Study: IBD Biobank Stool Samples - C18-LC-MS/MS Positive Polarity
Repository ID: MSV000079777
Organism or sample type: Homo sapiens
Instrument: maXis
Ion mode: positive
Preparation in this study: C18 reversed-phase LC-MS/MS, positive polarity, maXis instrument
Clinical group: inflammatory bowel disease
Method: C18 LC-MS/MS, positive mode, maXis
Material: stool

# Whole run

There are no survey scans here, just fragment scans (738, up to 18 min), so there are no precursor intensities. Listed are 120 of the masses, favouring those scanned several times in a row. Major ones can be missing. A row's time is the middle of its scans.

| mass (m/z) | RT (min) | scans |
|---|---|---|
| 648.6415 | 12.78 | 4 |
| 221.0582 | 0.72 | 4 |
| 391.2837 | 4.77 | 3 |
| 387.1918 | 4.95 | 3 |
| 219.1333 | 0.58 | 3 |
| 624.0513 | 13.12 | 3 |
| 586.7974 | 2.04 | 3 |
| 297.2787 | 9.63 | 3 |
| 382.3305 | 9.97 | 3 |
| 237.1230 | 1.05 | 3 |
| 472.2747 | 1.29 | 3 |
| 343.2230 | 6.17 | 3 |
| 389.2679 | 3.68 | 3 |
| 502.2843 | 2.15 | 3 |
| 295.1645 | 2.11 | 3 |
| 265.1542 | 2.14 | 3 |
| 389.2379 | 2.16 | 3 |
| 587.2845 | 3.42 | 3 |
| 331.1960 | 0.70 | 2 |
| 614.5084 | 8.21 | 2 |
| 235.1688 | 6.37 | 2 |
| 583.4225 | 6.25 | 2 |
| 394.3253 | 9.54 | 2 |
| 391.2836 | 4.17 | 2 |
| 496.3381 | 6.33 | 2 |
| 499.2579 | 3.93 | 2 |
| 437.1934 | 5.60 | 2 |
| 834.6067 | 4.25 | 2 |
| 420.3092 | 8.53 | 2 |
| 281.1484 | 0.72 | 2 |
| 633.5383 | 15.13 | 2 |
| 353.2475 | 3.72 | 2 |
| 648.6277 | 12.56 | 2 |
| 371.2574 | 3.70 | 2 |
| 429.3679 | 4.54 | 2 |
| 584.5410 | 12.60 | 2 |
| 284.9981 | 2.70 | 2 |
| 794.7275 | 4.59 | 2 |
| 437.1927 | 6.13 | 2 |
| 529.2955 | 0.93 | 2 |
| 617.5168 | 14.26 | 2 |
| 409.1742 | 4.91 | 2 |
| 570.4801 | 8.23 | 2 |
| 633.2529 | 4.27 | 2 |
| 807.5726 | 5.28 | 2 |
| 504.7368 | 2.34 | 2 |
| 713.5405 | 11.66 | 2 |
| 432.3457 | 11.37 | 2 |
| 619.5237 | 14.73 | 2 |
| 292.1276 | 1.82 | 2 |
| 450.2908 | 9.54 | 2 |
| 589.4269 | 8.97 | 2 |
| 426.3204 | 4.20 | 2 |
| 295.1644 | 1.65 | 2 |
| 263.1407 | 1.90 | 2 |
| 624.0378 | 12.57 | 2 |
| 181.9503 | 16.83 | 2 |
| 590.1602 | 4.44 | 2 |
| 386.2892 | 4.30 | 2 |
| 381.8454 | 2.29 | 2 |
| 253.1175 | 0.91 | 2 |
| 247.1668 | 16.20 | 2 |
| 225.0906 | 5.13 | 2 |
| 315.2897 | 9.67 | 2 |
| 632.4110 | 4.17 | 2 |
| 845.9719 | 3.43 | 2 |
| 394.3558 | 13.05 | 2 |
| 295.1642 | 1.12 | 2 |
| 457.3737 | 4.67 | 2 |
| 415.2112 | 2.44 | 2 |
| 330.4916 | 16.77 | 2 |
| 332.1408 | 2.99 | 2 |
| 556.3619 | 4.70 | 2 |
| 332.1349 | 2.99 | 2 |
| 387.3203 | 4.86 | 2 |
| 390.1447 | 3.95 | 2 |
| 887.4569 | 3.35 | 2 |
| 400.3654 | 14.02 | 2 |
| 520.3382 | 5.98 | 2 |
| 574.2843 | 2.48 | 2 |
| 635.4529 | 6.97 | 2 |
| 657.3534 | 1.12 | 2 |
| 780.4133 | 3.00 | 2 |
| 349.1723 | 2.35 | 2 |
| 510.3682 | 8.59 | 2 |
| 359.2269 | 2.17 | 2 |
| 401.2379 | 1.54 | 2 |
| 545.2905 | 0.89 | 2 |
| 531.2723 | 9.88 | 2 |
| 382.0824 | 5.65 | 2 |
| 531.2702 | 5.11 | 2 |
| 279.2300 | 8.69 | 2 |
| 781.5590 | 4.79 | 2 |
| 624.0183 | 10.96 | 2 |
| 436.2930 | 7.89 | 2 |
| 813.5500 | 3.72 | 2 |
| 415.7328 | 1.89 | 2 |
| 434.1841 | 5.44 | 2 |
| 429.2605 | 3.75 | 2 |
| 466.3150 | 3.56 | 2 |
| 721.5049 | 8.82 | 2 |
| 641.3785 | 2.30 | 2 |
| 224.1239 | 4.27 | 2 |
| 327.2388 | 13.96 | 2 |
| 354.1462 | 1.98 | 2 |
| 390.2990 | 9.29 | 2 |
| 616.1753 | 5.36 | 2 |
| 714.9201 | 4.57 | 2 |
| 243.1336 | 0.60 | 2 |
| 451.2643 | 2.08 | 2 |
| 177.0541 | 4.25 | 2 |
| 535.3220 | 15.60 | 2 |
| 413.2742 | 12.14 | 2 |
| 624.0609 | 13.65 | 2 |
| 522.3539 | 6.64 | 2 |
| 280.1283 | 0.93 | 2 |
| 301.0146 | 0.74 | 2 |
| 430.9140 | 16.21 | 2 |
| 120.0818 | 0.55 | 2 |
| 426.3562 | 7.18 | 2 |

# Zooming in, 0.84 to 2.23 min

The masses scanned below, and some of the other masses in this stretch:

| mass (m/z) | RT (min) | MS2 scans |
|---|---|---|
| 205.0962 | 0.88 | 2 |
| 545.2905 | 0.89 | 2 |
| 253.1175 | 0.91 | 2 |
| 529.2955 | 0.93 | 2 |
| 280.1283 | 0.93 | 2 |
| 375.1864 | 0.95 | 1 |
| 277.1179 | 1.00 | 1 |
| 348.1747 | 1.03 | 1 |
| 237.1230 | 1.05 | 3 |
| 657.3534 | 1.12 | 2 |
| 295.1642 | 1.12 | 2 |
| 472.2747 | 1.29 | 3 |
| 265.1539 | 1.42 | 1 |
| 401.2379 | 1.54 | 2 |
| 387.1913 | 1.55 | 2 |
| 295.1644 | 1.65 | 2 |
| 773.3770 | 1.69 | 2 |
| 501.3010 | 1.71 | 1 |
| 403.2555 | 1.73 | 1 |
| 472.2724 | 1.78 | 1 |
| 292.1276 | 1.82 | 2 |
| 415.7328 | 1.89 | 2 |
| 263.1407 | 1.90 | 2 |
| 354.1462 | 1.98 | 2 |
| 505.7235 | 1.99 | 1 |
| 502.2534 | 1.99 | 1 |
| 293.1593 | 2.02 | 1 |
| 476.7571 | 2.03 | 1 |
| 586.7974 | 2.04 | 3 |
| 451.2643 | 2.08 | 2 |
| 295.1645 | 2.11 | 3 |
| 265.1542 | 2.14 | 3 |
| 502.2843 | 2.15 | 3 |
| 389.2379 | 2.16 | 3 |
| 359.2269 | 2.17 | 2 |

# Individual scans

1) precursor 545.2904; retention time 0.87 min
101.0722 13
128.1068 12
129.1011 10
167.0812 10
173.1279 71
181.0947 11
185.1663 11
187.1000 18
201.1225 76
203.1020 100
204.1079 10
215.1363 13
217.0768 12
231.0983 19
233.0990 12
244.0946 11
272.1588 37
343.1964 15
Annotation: Tentative composition C23H41N6O9+. A better scan would help confirm this. Confidence 0.59.
Peak assignments:
128.1068: C7H14NO+
129.1011: C6H13N2O+
167.0812: C8H11N2O2+
173.1279: C8H17N2O2+
201.1225: C9H17N2O3+
203.1020: C8H15N2O4+
231.0983: C10H11N6O+
233.0990: C6H13N6O4+
Possible structures for C23H40N6O9 [M+H]+ (probability):
CC(NC(=O)C(NC(=O)C(N)C(C)O)C(C)C)C(=O)NC(C)C(=O)N1CCCC1C(=O)NC(CO)C(=O)O (25%)
other (75%)

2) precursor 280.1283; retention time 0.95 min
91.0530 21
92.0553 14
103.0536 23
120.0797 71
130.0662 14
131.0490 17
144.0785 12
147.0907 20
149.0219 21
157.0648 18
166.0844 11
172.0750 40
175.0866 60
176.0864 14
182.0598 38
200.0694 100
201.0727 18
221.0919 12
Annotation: [M+H]+ of C13H17N3O4; probably asparaginyl-phenylalanine, NC(=O)CC(N)C(=O)NC(Cc1ccccc1)C(=O)O or a near isomer. Confidence 0.77.
Peak assignments:
91.0530: C7H7+
103.0536: C8H7+
120.0797: C8H10N+
131.0490: C9H7O+
147.0907: C9H11N2+
157.0648: C11H9O+
172.0750: C11H10NO+
175.0866: C10H11N2O+
182.0598: C12H8NO+
200.0694: C12H10NO2+
221.0919: C11H13N2O3+ (loss of C2H5NO)

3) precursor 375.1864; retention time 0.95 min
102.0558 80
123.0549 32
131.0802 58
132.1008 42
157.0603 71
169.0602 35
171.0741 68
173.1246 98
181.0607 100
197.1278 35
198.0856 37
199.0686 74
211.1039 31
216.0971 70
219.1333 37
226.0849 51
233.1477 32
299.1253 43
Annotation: By mass alone: 169.0602 C7H9N2O3+, 157.0603 C6H9N2O3+, 123.0549 C6H7N2O+.

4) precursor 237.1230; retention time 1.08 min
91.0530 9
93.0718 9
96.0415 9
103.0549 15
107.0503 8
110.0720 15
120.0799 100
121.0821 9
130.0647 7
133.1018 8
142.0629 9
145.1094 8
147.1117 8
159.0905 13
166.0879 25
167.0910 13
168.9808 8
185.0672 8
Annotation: C12H17N2O3+; most likely C12H16N2O3 as [M+H]+. No structure assigned. Confidence 0.79.
Peak assignments:
103.0549: C8H7+
120.0799: C8H10N+
130.0647: C9H8N+
133.1018: C10H13+
159.0905: C10H11N2+ (loss of C2H6O3)
Possible structures for C12H16N2O3 [M+H]+ (probability):
beta-Ala-Phe, NCCC(=O)NC(Cc1ccccc1)C(=O)O (23%)
Ala-phe, CC(N)C(=O)NC(Cc1ccccc1)C(=O)O (17%)
other (60%)

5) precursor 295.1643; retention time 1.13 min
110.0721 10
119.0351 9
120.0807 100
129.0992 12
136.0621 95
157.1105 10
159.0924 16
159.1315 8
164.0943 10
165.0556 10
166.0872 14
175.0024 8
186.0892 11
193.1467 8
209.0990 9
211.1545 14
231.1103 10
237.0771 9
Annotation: Tentative composition C15H23N2O4+. Confidence 0.54.
Peak assignments:
120.0807: C8H10N+
136.0621: C7H8N2O+•
Possible structures for C15H22N2O4 [M+H]+ (probability):
CC(C)C(NC(=O)C(O)C(N)Cc1ccccc1)C(=O)O (16%)
other (84%)

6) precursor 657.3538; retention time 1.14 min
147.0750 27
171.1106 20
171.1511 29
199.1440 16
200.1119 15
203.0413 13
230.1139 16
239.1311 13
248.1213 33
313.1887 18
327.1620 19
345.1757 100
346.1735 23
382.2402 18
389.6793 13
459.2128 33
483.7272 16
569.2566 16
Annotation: Not annotated.

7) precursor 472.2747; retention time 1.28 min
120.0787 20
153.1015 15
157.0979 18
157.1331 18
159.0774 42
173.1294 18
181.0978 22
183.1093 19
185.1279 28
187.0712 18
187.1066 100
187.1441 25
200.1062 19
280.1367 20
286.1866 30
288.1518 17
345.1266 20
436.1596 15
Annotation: By mass alone: 157.1331 C8H17N2O+.

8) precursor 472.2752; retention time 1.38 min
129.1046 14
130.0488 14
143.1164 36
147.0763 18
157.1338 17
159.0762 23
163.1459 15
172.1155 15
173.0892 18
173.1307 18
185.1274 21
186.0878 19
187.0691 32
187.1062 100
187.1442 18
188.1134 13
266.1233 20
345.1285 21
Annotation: C21H38N5O7+; most likely C21H37N5O7 as [M+H]+. No structure assigned. A better scan would help confirm this. Confidence 0.84.
Peak assignments:
130.0488: C5H8NO3+
147.0763: C5H11N2O3+
157.1338: C8H17N2O+
159.0762: C6H11N2O3+
185.1274: C9H17N2O2+
187.0691: C5H9N5O3+•
187.1442: C9H19N2O2+
188.1134: C6H14N5O2+
345.1285: C12H19N5O7+•

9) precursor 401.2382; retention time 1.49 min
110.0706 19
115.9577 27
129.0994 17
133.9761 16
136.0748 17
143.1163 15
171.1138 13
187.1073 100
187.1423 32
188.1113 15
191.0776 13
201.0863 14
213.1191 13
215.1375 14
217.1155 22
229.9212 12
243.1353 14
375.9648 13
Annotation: Tentative composition C18H33N4O6+.

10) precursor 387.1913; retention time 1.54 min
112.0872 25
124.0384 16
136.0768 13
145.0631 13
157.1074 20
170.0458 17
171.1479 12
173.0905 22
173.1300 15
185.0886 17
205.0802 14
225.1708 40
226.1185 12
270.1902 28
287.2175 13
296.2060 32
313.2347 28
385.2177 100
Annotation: By mass alone: 157.1074 C6H13N4O+.

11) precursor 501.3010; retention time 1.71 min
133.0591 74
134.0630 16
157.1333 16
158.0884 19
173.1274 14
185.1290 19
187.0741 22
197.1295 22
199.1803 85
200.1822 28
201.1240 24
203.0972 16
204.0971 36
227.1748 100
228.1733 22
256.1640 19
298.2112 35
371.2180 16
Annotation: By mass alone: 157.1333 C8H17N2O+.

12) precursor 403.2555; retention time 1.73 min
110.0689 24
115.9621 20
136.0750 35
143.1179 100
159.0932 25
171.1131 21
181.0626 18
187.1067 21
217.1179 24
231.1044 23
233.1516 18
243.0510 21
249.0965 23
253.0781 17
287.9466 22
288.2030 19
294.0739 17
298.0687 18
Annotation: By mass alone: 143.1179 C7H15N2O+.

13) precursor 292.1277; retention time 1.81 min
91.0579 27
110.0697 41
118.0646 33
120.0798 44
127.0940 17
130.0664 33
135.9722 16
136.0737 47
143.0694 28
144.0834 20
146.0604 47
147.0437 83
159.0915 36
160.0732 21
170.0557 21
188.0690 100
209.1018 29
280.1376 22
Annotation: C14H18N3O4+; most likely C14H17N3O4 as [M+H]+. No structure assigned.

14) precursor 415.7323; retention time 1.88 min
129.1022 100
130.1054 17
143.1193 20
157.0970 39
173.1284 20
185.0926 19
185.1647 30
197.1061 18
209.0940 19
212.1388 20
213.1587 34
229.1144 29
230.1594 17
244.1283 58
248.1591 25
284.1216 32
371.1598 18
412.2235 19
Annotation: By mass alone: 157.0970 C7H13N2O2+, 129.1022 C6H13N2O+.

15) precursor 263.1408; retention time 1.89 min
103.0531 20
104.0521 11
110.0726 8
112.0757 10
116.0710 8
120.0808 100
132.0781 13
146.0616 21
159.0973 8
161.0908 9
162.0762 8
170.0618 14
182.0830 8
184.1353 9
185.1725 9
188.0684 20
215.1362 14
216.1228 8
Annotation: By mass alone: 120.0808 C8H10N+, 116.0710 C5H10NO2+, 112.0757 C6H10NO+.

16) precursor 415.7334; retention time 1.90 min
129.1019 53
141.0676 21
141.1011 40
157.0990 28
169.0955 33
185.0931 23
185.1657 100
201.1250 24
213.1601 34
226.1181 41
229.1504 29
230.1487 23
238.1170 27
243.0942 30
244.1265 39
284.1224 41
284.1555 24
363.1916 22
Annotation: By mass alone: 129.1019 C6H13N2O+.

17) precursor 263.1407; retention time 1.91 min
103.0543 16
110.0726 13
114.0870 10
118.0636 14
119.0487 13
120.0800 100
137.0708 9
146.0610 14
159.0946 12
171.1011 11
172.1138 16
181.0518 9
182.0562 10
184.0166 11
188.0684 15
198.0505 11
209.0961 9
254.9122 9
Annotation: By mass alone: 137.0708 C7H9N2O+, 103.0543 C8H7+.

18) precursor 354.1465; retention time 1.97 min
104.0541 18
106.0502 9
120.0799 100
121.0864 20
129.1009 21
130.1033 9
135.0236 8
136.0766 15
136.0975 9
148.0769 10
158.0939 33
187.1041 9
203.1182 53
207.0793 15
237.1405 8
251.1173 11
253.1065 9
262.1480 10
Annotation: C16H24N3O4S+; most likely C16H23N3O4S as [M+H]+. No structure assigned. Confidence 0.79.
Peak assignments:
106.0502: C3H8NO3+
120.0799: C8H10N+
121.0864: C5H13O3+
136.0975: C5H14NO3+
203.1182: C12H15N2O+
237.1405: C13H21N2S+
251.1173: C16H15N2O+
Possible structures for C16H23N3O4S [M+H]+ (probability):
Phe-Met-Gly, CSCCC(NC(=O)C(N)Cc1ccccc1)C(=O)NCC(=O)O (34%)
Met-Phe-Gly, CSCCC(N)C(=O)NC(Cc1ccccc1)C(=O)NCC(=O)O (15%)
Phe-Gly-Met, CSCCC(NC(=O)CNC(=O)C(N)Cc1ccccc1)C(=O)O (13%)
Gly-Phe-Met, CSCCC(NC(=O)C(Cc1ccccc1)NC(=O)CN)C(=O)O (6%)
other (32%)

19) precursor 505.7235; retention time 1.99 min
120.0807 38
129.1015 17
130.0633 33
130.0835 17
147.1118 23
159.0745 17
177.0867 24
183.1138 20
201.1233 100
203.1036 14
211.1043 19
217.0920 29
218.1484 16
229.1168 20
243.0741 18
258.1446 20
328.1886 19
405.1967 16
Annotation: By mass alone: 147.1118 C6H15N2O2+, 120.0807 C8H10N+.

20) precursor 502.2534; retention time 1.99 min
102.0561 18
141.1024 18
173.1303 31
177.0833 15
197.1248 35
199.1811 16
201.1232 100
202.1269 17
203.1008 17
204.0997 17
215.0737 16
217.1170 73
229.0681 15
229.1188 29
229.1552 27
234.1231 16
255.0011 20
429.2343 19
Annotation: By mass alone: 141.1024 C7H13N2O+.

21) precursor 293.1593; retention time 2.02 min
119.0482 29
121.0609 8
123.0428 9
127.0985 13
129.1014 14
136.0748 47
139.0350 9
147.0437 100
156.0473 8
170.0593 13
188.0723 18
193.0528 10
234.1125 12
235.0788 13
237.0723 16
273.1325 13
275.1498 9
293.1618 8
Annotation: Ranked ion formulas (unconfirmed): C14H21N4O3+ 0.67. The first would be C14H20N4O3 as [M+H]+. Under C14H21N4O3+: fragment formulas: 275.1498 C14H19N4O2+, 234.1125 C13H16NO3+, 170.0593 C11H8NO+, 147.0437 C9H7O2+, 136.0748 C8H10NO+, 129.1014 C6H13N2O+, 121.0609 C3H9N2O3+, 119.0482 C8H7O+.

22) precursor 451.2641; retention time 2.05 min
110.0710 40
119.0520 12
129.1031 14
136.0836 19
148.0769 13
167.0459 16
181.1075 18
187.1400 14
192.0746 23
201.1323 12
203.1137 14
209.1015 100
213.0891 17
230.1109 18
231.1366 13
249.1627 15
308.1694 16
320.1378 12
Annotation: By mass alone: 110.0710 C5H8N3+.

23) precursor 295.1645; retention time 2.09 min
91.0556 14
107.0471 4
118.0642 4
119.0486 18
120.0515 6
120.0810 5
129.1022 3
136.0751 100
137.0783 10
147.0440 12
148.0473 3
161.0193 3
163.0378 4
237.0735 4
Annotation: [M+H]+ of C15H22N2O4; probably H-Tyr-Leu-OH, CC(C)CC(NC(=O)C(N)Cc1ccc(O)cc1)C(=O)O or a near isomer. Confidence 0.90.
Peak assignments:
119.0486: C8H7O+
120.0810: C8H10N+
136.0751: C8H10NO+
147.0440: C9H7O2+
Possible structures for C15H22N2O4 [M+H]+ (probability):
H-Tyr-Leu-OH, CC(C)CC(NC(=O)C(N)Cc1ccc(O)cc1)C(=O)O (38%)
H-Tyr-Ile-OH, CCC(C)C(NC(=O)C(N)Cc1ccc(O)cc1)C(=O)O (9%)
other (53%)

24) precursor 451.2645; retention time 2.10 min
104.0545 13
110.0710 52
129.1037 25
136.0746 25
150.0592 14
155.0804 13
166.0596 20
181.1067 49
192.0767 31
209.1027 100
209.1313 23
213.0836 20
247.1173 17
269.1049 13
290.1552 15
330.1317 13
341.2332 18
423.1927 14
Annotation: Tentative composition C21H35N6O5+. Confidence 0.52.
Peak assignments:
110.0710: C5H8N3+
136.0746: C8H10NO+
155.0804: C7H11N2O2+
181.1067: C7H17O5+
192.0767: C9H10N3O2+
209.1027: C9H13N4O2+
209.1313: C16H17+
247.1173: C12H15N4O2+
341.2332: C20H29N4O+

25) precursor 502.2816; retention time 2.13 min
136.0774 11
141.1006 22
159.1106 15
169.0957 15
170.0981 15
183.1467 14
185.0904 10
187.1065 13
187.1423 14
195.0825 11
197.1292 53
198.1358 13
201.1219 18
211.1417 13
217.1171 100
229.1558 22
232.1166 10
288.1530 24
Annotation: Not annotated.

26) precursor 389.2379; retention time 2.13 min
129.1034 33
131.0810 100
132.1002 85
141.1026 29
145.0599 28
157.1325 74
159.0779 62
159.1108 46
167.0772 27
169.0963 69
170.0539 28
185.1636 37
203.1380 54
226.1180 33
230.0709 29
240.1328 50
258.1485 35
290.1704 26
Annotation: Tentative composition C17H33N4O6+. Confidence 0.52.
Peak assignments:
131.0810: C5H11N2O2+
141.1026: C7H13N2O+
145.0599: C5H9N2O3+
157.1325: C8H17N2O+
159.0779: C9H9N3+•
169.0963: C8H13N2O2+
185.1636: C10H21N2O+
203.1380: C9H19N2O3+
226.1180: C10H16N3O3+
240.1328: C11H18N3O3+
258.1485: C16H20NO2+
290.1704: C12H24N3O5+ (loss of C5H9NO)

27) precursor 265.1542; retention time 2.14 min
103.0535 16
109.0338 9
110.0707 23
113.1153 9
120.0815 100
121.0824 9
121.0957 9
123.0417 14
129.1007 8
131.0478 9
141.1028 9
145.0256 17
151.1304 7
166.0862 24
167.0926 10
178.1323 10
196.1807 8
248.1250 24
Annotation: C14H21N2O3+; most likely C14H20N2O3 as [M+H]+. No structure assigned.

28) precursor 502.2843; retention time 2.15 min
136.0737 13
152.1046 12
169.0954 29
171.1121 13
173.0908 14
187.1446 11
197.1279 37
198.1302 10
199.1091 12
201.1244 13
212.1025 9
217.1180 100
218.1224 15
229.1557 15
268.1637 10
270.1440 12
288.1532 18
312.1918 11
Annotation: By mass alone: 173.0908 C7H13N2O3+.

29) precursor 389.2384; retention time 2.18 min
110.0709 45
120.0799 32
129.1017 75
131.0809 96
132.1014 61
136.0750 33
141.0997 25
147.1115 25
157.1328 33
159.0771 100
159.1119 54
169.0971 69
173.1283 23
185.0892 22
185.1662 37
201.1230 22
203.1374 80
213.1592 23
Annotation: C17H33N4O6+; most likely C17H32N4O6 as [M+H]+. No structure assigned. A better scan would help confirm this. Confidence 0.88.
Peak assignments:
110.0709: C5H8N3+
120.0799: C8H10N+
129.1017: C6H13N2O+
131.0809: C5H11N2O2+
132.1014: C6H14NO2+
136.0750: C8H10NO+
147.1115: C6H15N2O2+
157.1328: C8H17N2O+
159.1119: C7H15N2O2+
169.0971: C8H13N2O2+
173.1283: C8H17N2O2+
201.1230: C9H17N2O3+
213.1592: C11H21N2O2+

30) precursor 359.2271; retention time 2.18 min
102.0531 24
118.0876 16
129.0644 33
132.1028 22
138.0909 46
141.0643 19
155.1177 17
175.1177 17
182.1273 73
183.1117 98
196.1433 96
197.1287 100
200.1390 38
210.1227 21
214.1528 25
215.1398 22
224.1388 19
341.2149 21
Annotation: C16H31N4O5+; most likely C16H30N4O5 as [M+H]+. No structure assigned. A better scan would help confirm this. Confidence 0.80.
Peak assignments:
138.0909: C8H12NO+
155.1177: C8H15N2O+
175.1177: C6H15N4O2+
183.1117: C9H15N2O2+
196.1433: C10H18N3O+
197.1287: C10H17N2O2+
200.1390: C9H18N3O2+
210.1227: C10H16N3O2+
224.1388: C11H18N3O2+
Possible structures for C16H30N4O5 [M+H]+ (probability):
Ile-Gln-Val, CCC(C)C(N)C(=O)NC(CCC(N)=O)C(=O)NC(C(=O)O)C(C)C (13%)
Leu-Gln-Val, CC(C)CC(N)C(=O)NC(CCC(N)=O)C(=O)NC(C(=O)O)C(C)C (7%)
other (80%)

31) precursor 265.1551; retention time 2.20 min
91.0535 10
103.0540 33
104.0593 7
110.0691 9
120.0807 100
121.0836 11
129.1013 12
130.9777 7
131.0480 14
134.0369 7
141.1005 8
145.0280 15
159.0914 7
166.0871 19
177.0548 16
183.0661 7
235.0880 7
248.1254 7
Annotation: Tentative composition C14H21N2O3+. Confidence 0.51. Likely class: Carboxylic acids and derivatives.
Peak assignments:
91.0535: C7H7+
103.0540: C8H7+
120.0807: C8H10N+
129.1013: C6H13N2O+
131.0480: C9H7O+
145.0280: C9H5O2+
159.0914: C10H11N2+
177.0548: C10H9O3+ (loss of C4H12N2)

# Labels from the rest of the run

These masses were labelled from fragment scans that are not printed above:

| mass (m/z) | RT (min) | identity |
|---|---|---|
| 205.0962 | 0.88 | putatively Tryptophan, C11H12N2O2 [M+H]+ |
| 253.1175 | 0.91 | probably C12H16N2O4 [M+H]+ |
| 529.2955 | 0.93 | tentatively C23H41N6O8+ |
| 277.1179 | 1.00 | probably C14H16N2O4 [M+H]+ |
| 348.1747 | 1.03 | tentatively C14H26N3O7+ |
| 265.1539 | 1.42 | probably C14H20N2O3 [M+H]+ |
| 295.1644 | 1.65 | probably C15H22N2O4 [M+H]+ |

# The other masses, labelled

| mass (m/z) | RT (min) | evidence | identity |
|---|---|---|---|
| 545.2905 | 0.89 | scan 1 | tentatively C23H41N6O9+ |
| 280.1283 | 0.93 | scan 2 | likely asparaginyl-phenylalanine or an isomer, C13H17N3O4 [M+H]+ |
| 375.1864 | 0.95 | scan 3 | no label |
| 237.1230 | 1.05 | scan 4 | probably C12H16N2O3 [M+H]+ |
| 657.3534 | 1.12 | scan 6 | no label |
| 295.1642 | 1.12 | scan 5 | tentatively C15H23N2O4+ |
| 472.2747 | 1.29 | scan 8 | probably C21H37N5O7 [M+H]+ |
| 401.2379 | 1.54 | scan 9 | tentatively C18H33N4O6+ |
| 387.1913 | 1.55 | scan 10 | no label |
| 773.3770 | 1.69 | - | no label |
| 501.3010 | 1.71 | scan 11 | no label |
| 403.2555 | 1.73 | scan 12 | no label |
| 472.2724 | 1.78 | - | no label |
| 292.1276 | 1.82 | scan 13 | probably C14H17N3O4 [M+H]+ |
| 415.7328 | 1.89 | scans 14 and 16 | no label |
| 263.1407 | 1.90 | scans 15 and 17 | no label |
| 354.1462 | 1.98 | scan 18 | probably C16H23N3O4S [M+H]+ |
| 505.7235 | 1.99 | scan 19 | no label |
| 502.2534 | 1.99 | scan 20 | no label |
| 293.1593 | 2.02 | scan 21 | no label |
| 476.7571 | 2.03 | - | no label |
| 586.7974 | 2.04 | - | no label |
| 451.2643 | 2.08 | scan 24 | tentatively C21H35N6O5+ |
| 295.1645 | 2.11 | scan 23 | likely H-Tyr-Leu-OH or an isomer, C15H22N2O4 [M+H]+ |
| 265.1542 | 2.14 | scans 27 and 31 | probably C14H20N2O3 [M+H]+ |
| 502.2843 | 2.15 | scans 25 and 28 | no label |
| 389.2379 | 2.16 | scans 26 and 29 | probably C17H32N4O6 [M+H]+ |
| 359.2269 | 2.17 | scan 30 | probably C16H30N4O5 [M+H]+ |